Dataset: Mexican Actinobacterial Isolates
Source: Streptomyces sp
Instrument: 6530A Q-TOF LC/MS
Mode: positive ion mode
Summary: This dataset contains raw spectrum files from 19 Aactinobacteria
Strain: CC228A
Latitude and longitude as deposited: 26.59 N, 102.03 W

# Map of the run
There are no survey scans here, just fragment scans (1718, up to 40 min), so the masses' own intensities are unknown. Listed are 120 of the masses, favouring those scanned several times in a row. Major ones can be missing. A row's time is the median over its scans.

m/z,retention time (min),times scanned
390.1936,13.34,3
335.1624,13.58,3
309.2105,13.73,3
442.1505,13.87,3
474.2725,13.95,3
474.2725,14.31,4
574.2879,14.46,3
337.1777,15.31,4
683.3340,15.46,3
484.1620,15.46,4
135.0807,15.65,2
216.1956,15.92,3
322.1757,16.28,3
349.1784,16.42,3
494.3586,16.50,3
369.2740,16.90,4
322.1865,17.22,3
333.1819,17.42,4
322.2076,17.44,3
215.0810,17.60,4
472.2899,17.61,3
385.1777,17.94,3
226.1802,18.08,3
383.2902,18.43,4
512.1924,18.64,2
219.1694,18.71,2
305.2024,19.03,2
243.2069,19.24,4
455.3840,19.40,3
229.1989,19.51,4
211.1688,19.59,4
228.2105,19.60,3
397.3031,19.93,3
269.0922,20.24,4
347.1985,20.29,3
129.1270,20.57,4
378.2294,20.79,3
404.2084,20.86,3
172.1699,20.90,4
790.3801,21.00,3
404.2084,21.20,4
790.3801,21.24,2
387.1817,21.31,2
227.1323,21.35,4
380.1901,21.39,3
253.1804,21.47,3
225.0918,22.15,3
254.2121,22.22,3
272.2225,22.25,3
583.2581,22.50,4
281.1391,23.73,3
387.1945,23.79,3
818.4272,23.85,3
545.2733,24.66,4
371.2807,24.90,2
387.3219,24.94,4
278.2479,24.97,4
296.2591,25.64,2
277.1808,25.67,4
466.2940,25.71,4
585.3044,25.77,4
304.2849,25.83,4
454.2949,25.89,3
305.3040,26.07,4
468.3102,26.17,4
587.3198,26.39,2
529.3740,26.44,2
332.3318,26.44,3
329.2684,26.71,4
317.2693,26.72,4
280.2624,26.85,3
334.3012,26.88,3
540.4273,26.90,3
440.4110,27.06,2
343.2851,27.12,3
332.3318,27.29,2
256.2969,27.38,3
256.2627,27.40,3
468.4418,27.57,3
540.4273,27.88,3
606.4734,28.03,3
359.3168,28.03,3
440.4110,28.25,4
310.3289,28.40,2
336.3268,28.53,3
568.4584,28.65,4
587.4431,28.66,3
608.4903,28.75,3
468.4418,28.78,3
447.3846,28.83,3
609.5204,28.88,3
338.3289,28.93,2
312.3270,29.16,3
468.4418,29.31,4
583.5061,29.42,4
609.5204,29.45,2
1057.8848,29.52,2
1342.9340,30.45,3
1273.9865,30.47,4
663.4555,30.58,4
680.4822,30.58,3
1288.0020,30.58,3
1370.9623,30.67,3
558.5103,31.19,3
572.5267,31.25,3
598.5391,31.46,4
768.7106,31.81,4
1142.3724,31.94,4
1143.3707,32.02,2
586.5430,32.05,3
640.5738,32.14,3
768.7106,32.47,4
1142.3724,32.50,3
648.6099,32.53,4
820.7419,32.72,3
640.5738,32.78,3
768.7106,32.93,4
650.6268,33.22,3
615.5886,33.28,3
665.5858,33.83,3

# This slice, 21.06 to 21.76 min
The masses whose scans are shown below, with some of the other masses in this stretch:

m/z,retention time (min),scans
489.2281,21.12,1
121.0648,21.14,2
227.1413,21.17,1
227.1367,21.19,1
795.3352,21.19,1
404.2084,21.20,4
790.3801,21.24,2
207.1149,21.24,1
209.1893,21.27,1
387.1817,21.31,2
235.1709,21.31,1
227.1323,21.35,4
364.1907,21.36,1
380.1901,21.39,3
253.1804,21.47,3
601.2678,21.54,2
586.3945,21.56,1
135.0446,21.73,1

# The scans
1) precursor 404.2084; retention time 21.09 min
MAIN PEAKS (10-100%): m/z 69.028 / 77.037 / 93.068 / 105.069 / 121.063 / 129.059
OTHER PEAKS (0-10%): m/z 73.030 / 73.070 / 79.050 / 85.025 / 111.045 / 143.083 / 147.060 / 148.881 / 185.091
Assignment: Ion C22H30NO6+, likely [M+NH4]+ of C22H26O6; structure open. (p = 0.93).
Structure candidates for C22H26O6 [M+NH4]+, most likely first:
- Cc1ccc(C2OC3COC(c4ccc(C)cc4)OC3C(C(O)CO)O2)cc1: 0.27
- Cc1ccc(C2OCC(C(O)C(O)C3COC(c4ccc(C)cc4)O3)O2)cc1: 0.09
- Cc1ccccc1C1OC2COC(c3ccccc3C)OC2C(C(O)CO)O1: 0.04
- Cc1ccc(C2OCC(C3OC(c4ccc(C)cc4)OC3C(O)CO)O2)cc1: 0.03
- none of these: 0.57

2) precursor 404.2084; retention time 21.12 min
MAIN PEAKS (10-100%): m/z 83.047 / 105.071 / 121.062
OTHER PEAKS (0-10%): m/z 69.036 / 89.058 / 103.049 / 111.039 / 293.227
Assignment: Assigned product ions: 105.071 C8H9+, 83.047 C5H7O+. Ion C22H30NO6+, likely [M+NH4]+ of C22H26O6; structure open. (p = 0.93).
Structure candidates for C22H26O6 [M+NH4]+, most likely first:
- Cc1ccc(C2OC3COC(c4ccc(C)cc4)OC3C(C(O)CO)O2)cc1: 0.27
- Cc1ccc(C2OCC(C(O)C(O)C3COC(c4ccc(C)cc4)O3)O2)cc1: 0.09
- Cc1ccccc1C1OC2COC(c3ccccc3C)OC2C(C(O)CO)O1: 0.04
- Cc1ccc(C2OCC(C3OC(c4ccc(C)cc4)OC3C(O)CO)O2)cc1: 0.03
- none of these: 0.57

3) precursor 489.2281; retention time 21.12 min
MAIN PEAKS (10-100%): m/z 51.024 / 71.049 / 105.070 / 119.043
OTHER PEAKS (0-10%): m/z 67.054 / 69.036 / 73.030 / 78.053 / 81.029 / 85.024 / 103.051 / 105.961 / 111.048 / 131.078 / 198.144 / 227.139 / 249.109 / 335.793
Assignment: Low-mass fragments fit 73.030 C3H5O2+, 51.024 C4H3+.

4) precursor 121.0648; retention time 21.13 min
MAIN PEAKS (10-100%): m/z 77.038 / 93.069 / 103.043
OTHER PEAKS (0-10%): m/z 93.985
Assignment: Composition C8H9O+; not identified further. (p = 0.98)

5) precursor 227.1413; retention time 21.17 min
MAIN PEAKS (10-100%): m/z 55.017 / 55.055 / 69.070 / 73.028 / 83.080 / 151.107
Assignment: Fragment formulas: 151.107 C5H15N2O3+, 73.028 C3H5O2+, 55.055 C4H7+, 55.017 C3H3O+. [M+H]+ of C11H18N2O3; best candidate, uncertain: pentobarbital, CCCC(C)C1(CC)C(=O)NC(=O)NC1=O. (p = 0.52)

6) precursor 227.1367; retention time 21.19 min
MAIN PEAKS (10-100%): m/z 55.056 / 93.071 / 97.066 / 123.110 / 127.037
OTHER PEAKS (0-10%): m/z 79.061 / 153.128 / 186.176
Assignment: Tentative formulas, best first: C11H19N2O3+, score 0.21. Low-mass fragments fit 55.056 C4H7+.

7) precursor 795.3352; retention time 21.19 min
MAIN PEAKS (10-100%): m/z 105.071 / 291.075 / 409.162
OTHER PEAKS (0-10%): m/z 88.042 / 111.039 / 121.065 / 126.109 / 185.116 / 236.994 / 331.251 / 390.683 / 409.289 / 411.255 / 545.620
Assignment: Elutes with scan 1, and together they fit one molecule, C22H26O6, as [M+NH4]+ there and [2M+Na]+ here. So this ion is probably C44H52NaO12+.

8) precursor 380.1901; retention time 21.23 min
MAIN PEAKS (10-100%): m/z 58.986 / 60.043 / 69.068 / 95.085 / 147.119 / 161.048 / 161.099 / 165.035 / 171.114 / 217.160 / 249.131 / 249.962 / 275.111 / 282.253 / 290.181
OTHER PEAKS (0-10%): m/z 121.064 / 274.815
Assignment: Tentative formulas, best first: C20H30NO4S+, score 0.43. Low-mass fragments fit 69.068 C5H9+, 60.043 C2H6NO+.

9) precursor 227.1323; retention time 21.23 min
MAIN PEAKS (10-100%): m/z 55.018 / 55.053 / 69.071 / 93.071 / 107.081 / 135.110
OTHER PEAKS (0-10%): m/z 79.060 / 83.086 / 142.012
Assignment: Tentative formulas, best first: C10H19N4S+, score 0.12. Low-mass fragments fit 93.071 C7H9+, 69.071 C5H9+, 55.053 C4H7+.

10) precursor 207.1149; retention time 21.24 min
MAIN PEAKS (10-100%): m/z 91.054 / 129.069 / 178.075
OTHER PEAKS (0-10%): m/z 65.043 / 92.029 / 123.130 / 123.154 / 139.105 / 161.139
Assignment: Tentative formulas, best first: C16H15+, score 0.30; C11H15N2O2+, score 0.12. Precursor loses C6H6 to 129.069.

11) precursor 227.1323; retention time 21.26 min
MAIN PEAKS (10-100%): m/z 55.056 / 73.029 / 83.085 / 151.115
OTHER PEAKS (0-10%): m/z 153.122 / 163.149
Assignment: Low-mass fragments fit 163.149 C12H19+, 83.085 C6H11+.

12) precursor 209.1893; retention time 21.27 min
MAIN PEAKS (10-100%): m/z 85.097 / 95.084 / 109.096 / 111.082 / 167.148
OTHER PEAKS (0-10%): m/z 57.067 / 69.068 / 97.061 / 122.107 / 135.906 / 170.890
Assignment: Tentative formulas, best first: C14H25O+, score 0.50. Low-mass fragments fit 69.068 C5H9+.

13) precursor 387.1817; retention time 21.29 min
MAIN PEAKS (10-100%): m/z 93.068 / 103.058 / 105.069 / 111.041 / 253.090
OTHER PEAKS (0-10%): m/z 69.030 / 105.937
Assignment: Ion formula probably C22H27O6+. This scan alone may not settle the call. (p = 0.73)

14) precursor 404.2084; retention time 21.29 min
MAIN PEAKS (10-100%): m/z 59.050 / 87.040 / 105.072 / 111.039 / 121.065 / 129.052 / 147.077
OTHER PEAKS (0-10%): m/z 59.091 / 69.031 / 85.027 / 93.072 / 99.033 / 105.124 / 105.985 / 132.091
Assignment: Low-mass fragments fit 93.072 C7H9+, 59.050 C3H7O+.

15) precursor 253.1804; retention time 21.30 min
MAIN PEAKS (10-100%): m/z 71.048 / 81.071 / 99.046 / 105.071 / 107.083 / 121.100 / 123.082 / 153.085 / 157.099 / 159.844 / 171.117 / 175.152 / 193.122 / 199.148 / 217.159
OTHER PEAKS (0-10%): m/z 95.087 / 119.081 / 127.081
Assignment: Ion C15H25O3+, likely [M+H]+ of C15H24O3; structure open. (p = 0.99).
Structure candidates for C15H24O3 [M+H]+, most likely first:
- 7-methylidene-10-oxo-4-propan-2-ylundec-5-enoic acid, C=C(C=CC(CCC(=O)O)C(C)C)CCC(C)=O: 0.38
- none of these: 0.62

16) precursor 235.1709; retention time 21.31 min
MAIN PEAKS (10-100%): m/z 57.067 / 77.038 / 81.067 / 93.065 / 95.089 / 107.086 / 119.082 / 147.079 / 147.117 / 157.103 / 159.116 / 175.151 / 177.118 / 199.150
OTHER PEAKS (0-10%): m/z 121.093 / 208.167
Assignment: Composition C15H23O2+; not identified further. (p = 0.92)

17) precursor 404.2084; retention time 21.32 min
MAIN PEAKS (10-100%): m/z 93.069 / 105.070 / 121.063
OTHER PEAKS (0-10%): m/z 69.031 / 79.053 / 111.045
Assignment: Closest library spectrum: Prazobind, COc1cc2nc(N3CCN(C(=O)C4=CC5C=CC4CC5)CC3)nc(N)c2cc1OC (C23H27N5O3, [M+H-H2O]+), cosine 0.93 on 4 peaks; too weak to name it.

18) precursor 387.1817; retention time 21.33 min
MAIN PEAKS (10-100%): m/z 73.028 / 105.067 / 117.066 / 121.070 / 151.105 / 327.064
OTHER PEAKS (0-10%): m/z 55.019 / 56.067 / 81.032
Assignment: Ion formula probably C22H27O6+. This scan alone may not settle the call. Much of the strong signal is not assigned to this ion.

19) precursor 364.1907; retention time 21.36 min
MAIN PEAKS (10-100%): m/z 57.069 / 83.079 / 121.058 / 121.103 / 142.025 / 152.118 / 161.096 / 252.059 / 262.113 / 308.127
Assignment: Tentative formulas, best first: C15H30N3O5S+, score 0.14. Precursor loses C4H8 to 308.127. Low-mass fragments fit 121.103 C9H13+, 57.069 C4H9+.

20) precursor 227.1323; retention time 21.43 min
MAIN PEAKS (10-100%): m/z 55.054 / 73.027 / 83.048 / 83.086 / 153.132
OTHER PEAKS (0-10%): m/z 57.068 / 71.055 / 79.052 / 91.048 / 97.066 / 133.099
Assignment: Tentative formulas, best first: C10H19N4S+, score 0.11. Precursor loses C2H2O3 to 153.132. Low-mass fragments fit 83.086 C6H11+, 55.054 C4H7+.

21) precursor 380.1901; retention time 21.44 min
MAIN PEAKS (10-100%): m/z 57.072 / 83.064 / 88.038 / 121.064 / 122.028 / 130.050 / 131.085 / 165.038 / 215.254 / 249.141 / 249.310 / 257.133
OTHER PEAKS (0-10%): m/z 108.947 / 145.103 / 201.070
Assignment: Tentative formulas, best first: C20H30NO4S+, score 0.40. Low-mass fragments fit 88.038 C3H6NO2+, 57.072 C4H9+.

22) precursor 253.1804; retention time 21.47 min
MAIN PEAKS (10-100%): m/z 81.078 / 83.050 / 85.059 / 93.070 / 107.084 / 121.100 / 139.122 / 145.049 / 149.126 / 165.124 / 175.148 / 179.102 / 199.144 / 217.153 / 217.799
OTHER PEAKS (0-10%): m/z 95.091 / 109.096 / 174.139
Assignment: Peaks explained: 175.148 C13H19+, 121.100 C9H13+, 93.070 C7H9+, 83.050 C5H7O+. Ion formula probably C15H25O3+. Much of the strong signal is not assigned to this ion.

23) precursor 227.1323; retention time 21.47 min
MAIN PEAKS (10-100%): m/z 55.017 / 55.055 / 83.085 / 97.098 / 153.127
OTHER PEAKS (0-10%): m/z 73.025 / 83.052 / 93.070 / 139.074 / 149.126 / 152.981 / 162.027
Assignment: Tentative formulas, best first: C10H19N4S+, score 0.10. Low-mass fragments fit 83.085 C6H11+, 55.055 C4H7+.

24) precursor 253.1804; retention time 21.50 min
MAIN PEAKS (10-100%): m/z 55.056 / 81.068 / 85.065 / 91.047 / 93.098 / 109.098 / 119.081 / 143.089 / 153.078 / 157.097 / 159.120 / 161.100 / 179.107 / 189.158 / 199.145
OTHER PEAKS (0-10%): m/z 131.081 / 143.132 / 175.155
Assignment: Ion formula probably C15H25O3+. Much of the strong signal is not assigned to this ion.

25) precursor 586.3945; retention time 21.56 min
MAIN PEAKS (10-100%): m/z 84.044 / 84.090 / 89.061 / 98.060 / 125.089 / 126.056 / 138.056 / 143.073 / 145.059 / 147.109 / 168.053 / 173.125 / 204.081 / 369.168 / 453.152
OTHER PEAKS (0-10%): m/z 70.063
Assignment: Low-mass fragments fit 145.059 C5H9N2O3+, 89.061 C4H9O2+, 70.063 C4H8N+.

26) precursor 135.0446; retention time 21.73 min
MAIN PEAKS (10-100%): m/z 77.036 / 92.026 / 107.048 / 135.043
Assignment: Ion C8H7O2+, likely [M+H]+ of C8H6O2; structure open. (p = 0.88).
Structure candidates for C8H6O2 [M+H]+, most likely first:
- Phthalaldehyde, O=Cc1ccccc1C=O: 0.35
- 7-oxabicyclo[4.2.0]octa-1(6),2,4-triene-4-carbaldehyde, O=Cc1ccc2c(c1)OC2: 0.04
- 6,8-dioxatricyclo[5.3.0.02,5]deca-1(7),3,9-triene, C1=CC2c3ccoc3OC12: 0.03
- none of these: 0.58

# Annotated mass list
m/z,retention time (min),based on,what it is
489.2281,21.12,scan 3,not assigned
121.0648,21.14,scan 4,C8H9O+
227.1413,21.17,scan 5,"tentatively pentobarbital, C11H18N2O3 [M+H]+"
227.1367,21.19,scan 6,not assigned
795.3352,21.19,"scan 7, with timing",probably [2M+Na]+ of the molecule that gives 404.2084 (C22H26O6)
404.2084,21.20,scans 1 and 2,probably C22H26O6 [M+NH4]+
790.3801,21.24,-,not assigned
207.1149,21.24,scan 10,not assigned
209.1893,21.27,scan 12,not assigned
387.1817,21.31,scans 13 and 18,tentatively C22H27O6+
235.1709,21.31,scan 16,C15H23O2+
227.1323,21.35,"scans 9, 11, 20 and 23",not assigned
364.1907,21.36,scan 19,not assigned
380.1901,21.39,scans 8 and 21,not assigned
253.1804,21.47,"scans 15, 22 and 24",probably C15H24O3 [M+H]+
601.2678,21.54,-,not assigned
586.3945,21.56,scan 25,not assigned
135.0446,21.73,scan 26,probably C8H6O2 [M+H]+

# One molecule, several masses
- At 21.20 min, 2 masses probably come from one molecule, C22H26O6: 404.2084 [M+NH4]+ and 795.3352 [2M+Na]+.